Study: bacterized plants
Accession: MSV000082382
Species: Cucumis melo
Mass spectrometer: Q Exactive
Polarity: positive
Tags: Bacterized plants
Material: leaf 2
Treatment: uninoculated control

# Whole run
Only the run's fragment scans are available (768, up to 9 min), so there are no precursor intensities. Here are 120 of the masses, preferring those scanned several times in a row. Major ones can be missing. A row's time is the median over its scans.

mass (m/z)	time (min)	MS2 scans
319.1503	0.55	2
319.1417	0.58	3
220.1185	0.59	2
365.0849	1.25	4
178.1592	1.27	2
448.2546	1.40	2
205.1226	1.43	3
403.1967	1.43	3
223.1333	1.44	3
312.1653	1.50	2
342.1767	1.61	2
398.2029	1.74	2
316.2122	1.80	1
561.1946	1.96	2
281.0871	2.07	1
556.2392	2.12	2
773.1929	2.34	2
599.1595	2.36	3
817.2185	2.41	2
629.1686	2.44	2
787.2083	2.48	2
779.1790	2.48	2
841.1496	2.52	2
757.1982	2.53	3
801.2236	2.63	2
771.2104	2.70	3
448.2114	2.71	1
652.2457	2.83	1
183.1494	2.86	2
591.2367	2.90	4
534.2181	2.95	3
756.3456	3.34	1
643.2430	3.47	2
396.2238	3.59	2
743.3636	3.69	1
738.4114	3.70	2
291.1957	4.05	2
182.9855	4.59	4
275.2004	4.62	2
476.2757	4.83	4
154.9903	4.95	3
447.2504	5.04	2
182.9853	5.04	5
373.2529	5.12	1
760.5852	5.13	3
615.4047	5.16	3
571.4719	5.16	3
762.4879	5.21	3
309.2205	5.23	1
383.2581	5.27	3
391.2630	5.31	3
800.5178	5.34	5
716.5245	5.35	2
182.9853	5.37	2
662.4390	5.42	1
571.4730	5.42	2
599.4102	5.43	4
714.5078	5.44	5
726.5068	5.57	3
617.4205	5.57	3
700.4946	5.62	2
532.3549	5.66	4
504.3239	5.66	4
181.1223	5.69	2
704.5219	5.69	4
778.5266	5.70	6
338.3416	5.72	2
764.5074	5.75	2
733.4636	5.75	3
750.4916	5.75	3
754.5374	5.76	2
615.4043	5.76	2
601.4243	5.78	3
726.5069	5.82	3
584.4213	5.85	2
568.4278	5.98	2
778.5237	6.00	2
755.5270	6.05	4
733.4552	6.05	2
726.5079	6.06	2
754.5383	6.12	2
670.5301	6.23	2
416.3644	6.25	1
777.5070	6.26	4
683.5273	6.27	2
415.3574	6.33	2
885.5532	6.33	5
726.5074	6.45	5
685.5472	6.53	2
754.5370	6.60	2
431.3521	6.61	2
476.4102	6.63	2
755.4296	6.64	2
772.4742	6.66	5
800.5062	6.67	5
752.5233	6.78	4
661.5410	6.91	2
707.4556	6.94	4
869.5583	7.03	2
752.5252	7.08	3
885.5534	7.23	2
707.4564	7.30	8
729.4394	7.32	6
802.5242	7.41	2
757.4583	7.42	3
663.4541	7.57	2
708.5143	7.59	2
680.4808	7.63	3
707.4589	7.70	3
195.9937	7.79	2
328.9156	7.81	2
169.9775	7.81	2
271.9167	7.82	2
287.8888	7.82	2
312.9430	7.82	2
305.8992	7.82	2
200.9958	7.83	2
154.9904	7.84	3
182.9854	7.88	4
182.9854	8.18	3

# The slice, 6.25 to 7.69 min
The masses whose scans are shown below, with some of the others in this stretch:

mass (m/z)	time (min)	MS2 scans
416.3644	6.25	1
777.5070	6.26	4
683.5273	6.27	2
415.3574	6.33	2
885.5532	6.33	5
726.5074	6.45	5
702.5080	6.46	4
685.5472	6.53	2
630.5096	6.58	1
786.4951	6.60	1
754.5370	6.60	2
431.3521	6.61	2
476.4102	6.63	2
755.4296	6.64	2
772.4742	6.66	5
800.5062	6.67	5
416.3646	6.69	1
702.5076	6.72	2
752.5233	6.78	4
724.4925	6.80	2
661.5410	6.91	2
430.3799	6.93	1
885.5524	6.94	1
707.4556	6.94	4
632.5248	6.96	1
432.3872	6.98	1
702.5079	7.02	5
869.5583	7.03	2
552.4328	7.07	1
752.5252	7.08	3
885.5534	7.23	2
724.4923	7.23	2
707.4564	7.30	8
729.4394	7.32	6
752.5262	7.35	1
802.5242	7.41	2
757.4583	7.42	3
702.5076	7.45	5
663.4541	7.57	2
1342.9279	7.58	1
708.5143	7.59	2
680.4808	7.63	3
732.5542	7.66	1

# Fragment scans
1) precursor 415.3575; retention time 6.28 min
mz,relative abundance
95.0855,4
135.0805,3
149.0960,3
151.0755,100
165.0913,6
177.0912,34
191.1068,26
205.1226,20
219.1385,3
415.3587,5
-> Ion formula probably C28H47O2+.
Peaks: 151.0755: C9H11O2+; 165.0913: C10H13O2+; 177.0912: C11H13O2+; 191.1068: C12H15O2+; 205.1226: C13H17O2+; 415.3587: C28H47O2+ (precursor)

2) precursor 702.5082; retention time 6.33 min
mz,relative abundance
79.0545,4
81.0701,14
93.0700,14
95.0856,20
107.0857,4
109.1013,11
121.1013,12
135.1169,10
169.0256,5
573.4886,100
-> Composition C38H73NO8P+; not identified further.
Peaks: 79.0545: C6H7+; 81.0701: C6H9+; 93.0700: C7H9+; 95.0856: C7H11+; 109.1013: C8H13+; 121.1013: C9H13+; 135.1169: C10H15+; 169.0256: C4H10O5P+; 573.4886: C37H65O4+

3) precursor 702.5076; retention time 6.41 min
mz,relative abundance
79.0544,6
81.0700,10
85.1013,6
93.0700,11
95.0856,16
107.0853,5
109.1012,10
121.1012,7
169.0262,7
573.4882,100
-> Composition C38H73NO8P+; not identified further.
Peaks: 79.0544: C6H7+; 81.0700: C6H9+; 85.1013: C6H13+; 93.0700: C7H9+; 95.0856: C7H11+; 107.0853: C8H11+; 109.1012: C8H13+; 121.1012: C9H13+; 169.0262: C4H10O5P+; 573.4882: C37H65O4+

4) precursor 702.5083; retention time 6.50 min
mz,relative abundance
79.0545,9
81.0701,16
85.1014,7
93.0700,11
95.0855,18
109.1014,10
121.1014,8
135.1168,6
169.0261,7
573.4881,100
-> Composition C38H73NO8P+; not identified further. Likely class: Glycerophospholipids.
Peaks: 79.0545: C6H7+; 81.0701: C6H9+; 85.1014: C6H13+; 93.0700: C7H9+; 95.0855: C7H11+; 109.1014: C8H13+; 121.1014: C9H13+; 135.1168: C10H15+; 169.0261: C4H10O5P+; 573.4881: C37H65O4+

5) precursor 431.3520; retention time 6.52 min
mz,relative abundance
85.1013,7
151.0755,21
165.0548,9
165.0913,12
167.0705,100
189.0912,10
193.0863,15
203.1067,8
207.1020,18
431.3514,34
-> Composition C28H47O3+; not identified further.
Peaks: 85.1013: C6H13+; 151.0755: C9H11O2+; 165.0548: C9H9O3+; 165.0913: C10H13O2+; 167.0705: C9H11O3+; 189.0912: C12H13O2+; 193.0863: C11H13O3+; 203.1067: C13H15O2+; 207.1020: C12H15O3+; 431.3514: C28H47O3+ (precursor)

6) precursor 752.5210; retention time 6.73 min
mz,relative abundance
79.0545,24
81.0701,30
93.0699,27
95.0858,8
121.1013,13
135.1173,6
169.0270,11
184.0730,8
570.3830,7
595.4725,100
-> Composition C42H75NO8P+; not identified further.
Peaks: 79.0545: C6H7+; 81.0701: C6H9+; 93.0699: C7H9+; 95.0858: C7H11+; 121.1013: C9H13+; 135.1173: C10H15+; 169.0270: C4H10O5P+; 184.0730: C5H15NO4P+; 595.4725: C39H63O4+

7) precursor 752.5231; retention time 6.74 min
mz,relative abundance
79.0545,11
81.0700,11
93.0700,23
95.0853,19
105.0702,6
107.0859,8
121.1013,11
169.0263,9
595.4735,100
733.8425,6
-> Composition C42H75NO8P+; not identified further.
Peaks: 79.0545: C6H7+; 81.0700: C6H9+; 93.0700: C7H9+; 95.0853: C7H11+; 105.0702: C8H9+; 107.0859: C8H11+; 121.1013: C9H13+; 169.0263: C4H10O5P+; 595.4735: C39H63O4+

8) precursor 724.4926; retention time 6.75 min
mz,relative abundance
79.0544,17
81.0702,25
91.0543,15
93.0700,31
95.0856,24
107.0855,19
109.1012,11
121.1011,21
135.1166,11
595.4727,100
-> Composition C38H72NNaO8P+; not identified further. Another ion of the same compound would help confirm this.
Peaks: 79.0544: C6H7+; 81.0702: C6H9+; 91.0543: C7H7+; 93.0700: C7H9+; 95.0856: C7H11+; 107.0855: C8H11+; 109.1012: C8H13+; 121.1011: C9H13+; 135.1166: C10H15+; 595.4727: C35H66NO4P+•

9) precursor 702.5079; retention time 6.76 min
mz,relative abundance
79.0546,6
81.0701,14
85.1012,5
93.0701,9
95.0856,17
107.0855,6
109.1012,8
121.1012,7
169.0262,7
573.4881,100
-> Composition C38H73NO8P+; not identified further. Likely class: Glycerophospholipids.
Peaks: 79.0546: C6H7+; 81.0701: C6H9+; 85.1012: C6H13+; 93.0701: C7H9+; 95.0856: C7H11+; 107.0855: C8H11+; 109.1012: C8H13+; 121.1012: C9H13+; 169.0262: C4H10O5P+; 573.4881: C37H65O4+

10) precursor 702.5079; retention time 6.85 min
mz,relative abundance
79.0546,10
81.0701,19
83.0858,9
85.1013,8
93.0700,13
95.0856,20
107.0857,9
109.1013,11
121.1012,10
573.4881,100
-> Composition C38H73NO8P+; not identified further.
Peaks: 79.0546: C6H7+; 81.0701: C6H9+; 83.0858: C6H11+; 85.1013: C6H13+; 93.0700: C7H9+; 95.0856: C7H11+; 107.0857: C8H11+; 109.1013: C8H13+; 121.1012: C9H13+; 573.4881: C37H65O4+

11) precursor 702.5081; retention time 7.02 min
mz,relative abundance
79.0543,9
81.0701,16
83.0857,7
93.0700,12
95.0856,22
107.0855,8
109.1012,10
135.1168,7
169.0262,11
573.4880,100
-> Composition C38H73NO8P+; not identified further. Likely class: Glycerophospholipids.
Peaks: 79.0543: C6H7+; 81.0701: C6H9+; 83.0857: C6H11+; 93.0700: C7H9+; 95.0856: C7H11+; 107.0855: C8H11+; 109.1012: C8H13+; 135.1168: C10H15+; 169.0262: C4H10O5P+; 573.4880: C37H65O4+

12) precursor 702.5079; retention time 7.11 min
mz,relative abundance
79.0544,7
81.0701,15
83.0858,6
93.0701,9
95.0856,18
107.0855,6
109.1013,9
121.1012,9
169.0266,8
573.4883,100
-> Composition C38H73NO8P+; not identified further.
Peaks: 79.0544: C6H7+; 81.0701: C6H9+; 83.0858: C6H11+; 93.0701: C7H9+; 95.0856: C7H11+; 107.0855: C8H11+; 109.1013: C8H13+; 121.1012: C9H13+; 169.0266: C4H10O5P+; 573.4883: C37H65O4+

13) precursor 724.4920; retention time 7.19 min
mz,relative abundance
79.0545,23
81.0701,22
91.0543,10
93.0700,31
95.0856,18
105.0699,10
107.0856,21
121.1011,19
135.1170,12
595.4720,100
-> Composition C38H72NNaO8P+; not identified further. Another ion of the same compound would help confirm this.
Peaks: 79.0545: C6H7+; 81.0701: C6H9+; 91.0543: C7H7+; 93.0700: C7H9+; 95.0856: C7H11+; 105.0699: C8H9+; 107.0856: C8H11+; 121.1011: C9H13+; 135.1170: C10H15+

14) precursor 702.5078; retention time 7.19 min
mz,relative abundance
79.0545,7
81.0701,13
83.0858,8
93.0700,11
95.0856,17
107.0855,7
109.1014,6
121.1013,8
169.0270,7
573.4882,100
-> Composition C38H73NO8P+; not identified further. Likely class: Glycerophospholipids.
Peaks: 79.0545: C6H7+; 81.0701: C6H9+; 83.0858: C6H11+; 93.0700: C7H9+; 95.0856: C7H11+; 107.0855: C8H11+; 109.1014: C8H13+; 121.1013: C9H13+; 169.0270: C4H10O5P+; 573.4882: C37H65O4+

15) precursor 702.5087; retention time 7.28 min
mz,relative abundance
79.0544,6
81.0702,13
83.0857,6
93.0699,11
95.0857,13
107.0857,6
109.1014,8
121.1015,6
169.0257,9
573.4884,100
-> Composition C38H73NO8P+; not identified further. Likely class: Glycerophospholipids.
Peaks: 79.0544: C6H7+; 81.0702: C6H9+; 83.0857: C6H11+; 93.0699: C7H9+; 95.0857: C7H11+; 107.0857: C8H11+; 109.1014: C8H13+; 121.1015: C9H13+; 169.0257: C4H10O5P+; 573.4884: C37H65O4+

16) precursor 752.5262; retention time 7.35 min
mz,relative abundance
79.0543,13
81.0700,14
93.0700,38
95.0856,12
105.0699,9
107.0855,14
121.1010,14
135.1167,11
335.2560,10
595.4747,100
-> Composition C42H75NO8P+; not identified further.
Peaks: 79.0543: C6H7+; 81.0700: C6H9+; 93.0700: C7H9+; 95.0856: C7H11+; 105.0699: C8H9+; 107.0855: C8H11+; 121.1010: C9H13+; 135.1167: C10H15+; 595.4747: C35H66NO4P+•

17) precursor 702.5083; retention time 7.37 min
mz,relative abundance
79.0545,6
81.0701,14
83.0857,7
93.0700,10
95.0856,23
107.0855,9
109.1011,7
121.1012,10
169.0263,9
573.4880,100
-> Composition C38H73NO8P+; not identified further. Likely class: Glycerophospholipids.
Peaks: 79.0545: C6H7+; 81.0701: C6H9+; 83.0857: C6H11+; 93.0700: C7H9+; 95.0856: C7H11+; 107.0855: C8H11+; 109.1011: C8H13+; 121.1012: C9H13+; 169.0263: C4H10O5P+; 573.4880: C37H65O4+

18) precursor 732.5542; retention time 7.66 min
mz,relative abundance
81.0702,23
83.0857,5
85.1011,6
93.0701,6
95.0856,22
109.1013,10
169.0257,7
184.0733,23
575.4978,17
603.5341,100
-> Composition C40H79NO8P+; not identified further. Likely class: Glycerophospholipids.
Peaks: 81.0702: C6H9+; 83.0857: C6H11+; 85.1011: C6H13+; 93.0701: C7H9+; 95.0856: C7H11+; 109.1013: C8H13+; 169.0257: C4H10O5P+; 184.0733: C5H15NO4P+; 603.5341: C39H71O4+

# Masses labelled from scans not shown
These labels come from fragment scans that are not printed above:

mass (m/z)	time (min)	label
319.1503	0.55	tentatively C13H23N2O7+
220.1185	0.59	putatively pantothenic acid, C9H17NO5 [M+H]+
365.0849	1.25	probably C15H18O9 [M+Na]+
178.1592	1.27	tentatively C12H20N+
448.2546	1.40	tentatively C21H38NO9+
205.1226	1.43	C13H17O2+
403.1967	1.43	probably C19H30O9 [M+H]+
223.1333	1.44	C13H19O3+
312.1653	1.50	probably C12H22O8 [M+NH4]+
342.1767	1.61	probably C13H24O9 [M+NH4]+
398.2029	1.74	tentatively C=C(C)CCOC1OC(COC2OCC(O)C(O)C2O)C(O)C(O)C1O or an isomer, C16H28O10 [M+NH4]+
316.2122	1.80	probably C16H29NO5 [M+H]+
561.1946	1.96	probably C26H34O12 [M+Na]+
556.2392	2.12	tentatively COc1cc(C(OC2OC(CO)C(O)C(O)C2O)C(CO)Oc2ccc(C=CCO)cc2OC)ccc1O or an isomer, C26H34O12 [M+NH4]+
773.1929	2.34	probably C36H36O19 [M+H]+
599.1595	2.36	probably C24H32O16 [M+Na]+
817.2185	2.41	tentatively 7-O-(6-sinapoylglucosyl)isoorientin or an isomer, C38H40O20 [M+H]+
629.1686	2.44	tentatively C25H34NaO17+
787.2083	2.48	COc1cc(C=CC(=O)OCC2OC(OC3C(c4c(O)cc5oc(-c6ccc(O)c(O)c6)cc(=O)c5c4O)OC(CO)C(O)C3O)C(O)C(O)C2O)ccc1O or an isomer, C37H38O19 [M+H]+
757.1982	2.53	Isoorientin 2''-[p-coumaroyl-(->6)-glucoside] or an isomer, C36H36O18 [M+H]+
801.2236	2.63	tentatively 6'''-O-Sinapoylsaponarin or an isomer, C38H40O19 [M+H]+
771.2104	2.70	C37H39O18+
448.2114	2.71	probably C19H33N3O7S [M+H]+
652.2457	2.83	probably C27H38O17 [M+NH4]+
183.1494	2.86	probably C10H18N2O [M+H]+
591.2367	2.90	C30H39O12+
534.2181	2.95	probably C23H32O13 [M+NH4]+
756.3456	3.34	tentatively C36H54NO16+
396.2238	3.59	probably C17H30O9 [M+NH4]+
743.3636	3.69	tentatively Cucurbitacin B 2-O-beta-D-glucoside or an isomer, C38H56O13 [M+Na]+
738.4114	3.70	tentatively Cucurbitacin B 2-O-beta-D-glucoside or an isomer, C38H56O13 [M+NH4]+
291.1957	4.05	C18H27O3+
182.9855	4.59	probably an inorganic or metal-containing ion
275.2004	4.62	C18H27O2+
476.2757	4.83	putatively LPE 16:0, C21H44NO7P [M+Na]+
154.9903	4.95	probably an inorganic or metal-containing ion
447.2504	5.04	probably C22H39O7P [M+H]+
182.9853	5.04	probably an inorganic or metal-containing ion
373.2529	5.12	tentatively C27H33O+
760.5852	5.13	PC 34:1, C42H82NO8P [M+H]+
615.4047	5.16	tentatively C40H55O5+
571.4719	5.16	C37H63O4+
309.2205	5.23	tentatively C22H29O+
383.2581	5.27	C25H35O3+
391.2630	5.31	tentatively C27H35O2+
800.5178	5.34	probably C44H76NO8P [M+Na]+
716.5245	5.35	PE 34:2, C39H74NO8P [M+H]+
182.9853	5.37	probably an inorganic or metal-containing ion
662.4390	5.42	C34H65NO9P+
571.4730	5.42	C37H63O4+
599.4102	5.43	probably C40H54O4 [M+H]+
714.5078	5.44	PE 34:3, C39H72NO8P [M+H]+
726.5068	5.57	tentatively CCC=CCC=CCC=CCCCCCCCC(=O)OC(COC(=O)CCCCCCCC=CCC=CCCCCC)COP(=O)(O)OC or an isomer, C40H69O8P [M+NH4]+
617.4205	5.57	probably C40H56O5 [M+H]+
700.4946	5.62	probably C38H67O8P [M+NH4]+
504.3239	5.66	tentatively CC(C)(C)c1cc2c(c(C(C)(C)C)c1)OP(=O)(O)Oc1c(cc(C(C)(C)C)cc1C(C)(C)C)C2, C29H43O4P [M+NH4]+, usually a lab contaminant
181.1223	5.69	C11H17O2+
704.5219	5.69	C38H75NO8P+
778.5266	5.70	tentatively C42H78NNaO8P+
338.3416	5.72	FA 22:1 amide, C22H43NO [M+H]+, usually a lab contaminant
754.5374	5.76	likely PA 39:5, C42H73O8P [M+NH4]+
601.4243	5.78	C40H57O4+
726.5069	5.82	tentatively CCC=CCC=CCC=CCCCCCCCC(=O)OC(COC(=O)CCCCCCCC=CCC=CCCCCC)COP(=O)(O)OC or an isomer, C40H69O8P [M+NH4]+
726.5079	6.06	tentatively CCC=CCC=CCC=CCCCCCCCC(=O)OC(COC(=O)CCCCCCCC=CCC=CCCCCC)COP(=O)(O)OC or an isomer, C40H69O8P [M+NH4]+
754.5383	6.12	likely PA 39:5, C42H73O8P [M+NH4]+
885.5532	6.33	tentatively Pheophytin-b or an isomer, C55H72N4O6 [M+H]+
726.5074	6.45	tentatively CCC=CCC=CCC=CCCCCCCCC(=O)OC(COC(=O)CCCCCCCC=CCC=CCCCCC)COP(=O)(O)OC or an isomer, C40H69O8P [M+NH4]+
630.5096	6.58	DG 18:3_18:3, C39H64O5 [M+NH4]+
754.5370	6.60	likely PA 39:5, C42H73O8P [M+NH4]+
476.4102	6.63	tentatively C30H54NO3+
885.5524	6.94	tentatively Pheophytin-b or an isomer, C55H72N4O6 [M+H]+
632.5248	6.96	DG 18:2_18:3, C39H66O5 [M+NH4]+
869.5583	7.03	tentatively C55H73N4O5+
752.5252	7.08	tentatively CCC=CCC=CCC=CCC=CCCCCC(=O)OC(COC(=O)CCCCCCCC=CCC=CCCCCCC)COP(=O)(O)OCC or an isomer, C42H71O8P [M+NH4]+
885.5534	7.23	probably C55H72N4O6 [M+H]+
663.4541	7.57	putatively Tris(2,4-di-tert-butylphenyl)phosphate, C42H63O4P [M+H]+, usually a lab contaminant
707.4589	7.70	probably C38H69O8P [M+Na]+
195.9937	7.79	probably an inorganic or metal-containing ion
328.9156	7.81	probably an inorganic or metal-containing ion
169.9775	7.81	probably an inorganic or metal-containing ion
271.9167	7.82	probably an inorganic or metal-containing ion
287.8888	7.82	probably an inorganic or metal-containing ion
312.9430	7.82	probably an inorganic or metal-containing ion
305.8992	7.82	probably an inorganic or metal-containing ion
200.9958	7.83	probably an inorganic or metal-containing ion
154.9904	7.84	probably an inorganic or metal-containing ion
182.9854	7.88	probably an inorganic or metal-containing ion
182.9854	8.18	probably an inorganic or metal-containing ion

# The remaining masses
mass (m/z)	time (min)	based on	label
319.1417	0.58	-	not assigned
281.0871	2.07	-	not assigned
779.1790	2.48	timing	probably [M+Na]+ of the molecule that gives 757.1982 (C36H36O18)
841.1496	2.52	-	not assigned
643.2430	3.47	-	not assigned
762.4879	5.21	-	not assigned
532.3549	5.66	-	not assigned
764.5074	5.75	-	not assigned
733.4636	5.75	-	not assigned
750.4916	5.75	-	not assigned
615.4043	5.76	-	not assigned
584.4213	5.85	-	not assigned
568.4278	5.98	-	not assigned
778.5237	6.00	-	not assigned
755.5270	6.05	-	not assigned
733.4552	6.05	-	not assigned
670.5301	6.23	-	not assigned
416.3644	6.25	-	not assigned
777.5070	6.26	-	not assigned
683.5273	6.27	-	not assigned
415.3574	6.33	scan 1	tentatively C28H47O2+
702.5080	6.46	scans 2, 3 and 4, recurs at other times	C38H73NO8P+ (perhaps background, or a peak's tail)
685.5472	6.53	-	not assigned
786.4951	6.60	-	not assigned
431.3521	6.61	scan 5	C28H47O3+
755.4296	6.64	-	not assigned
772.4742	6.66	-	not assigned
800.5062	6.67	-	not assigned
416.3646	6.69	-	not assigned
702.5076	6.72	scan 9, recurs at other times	C38H73NO8P+ (perhaps background, or a peak's tail)
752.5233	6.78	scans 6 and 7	C42H75NO8P+
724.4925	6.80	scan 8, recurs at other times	probably C38H72NNaO8P+ (perhaps background, or a peak's tail)
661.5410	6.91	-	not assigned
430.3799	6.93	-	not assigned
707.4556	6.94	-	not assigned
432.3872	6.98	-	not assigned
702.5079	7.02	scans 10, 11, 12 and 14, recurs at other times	C38H73NO8P+ (perhaps background, or a peak's tail)
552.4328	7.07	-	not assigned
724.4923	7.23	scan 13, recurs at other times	probably C38H72NNaO8P+ (perhaps background, or a peak's tail)
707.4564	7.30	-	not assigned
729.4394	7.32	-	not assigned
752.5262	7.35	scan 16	C42H75NO8P+
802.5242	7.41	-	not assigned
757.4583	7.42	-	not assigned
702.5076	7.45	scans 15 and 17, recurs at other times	C38H73NO8P+ (perhaps background, or a peak's tail)
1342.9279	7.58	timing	probably [2M+NH4]+ of the molecule that gives 663.4541 (putatively Tris(2,4-di-tert-butylphenyl)phosphate), usually a lab contaminant
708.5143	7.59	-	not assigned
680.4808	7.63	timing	probably [M+NH4]+ of the molecule that gives 663.4541 (putatively Tris(2,4-di-tert-butylphenyl)phosphate), usually a lab contaminant
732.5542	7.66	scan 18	C40H79NO8P+

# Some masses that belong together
- At 2.53 min, 2 masses probably come from one molecule, Isoorientin 2''-[p-coumaroyl-(->6)-glucoside] or an isomer (C36H36O18): 757.1982 [M+H]+ and 779.1790 [M+Na]+.
- At 7.57 min, 3 masses probably come from one molecule, putatively Tris(2,4-di-tert-butylphenyl)phosphate (C42H63O4P), usually a lab contaminant: 663.4541 [M+H]+, 680.4808 [M+NH4]+ and 1342.9279 [2M+NH4]+.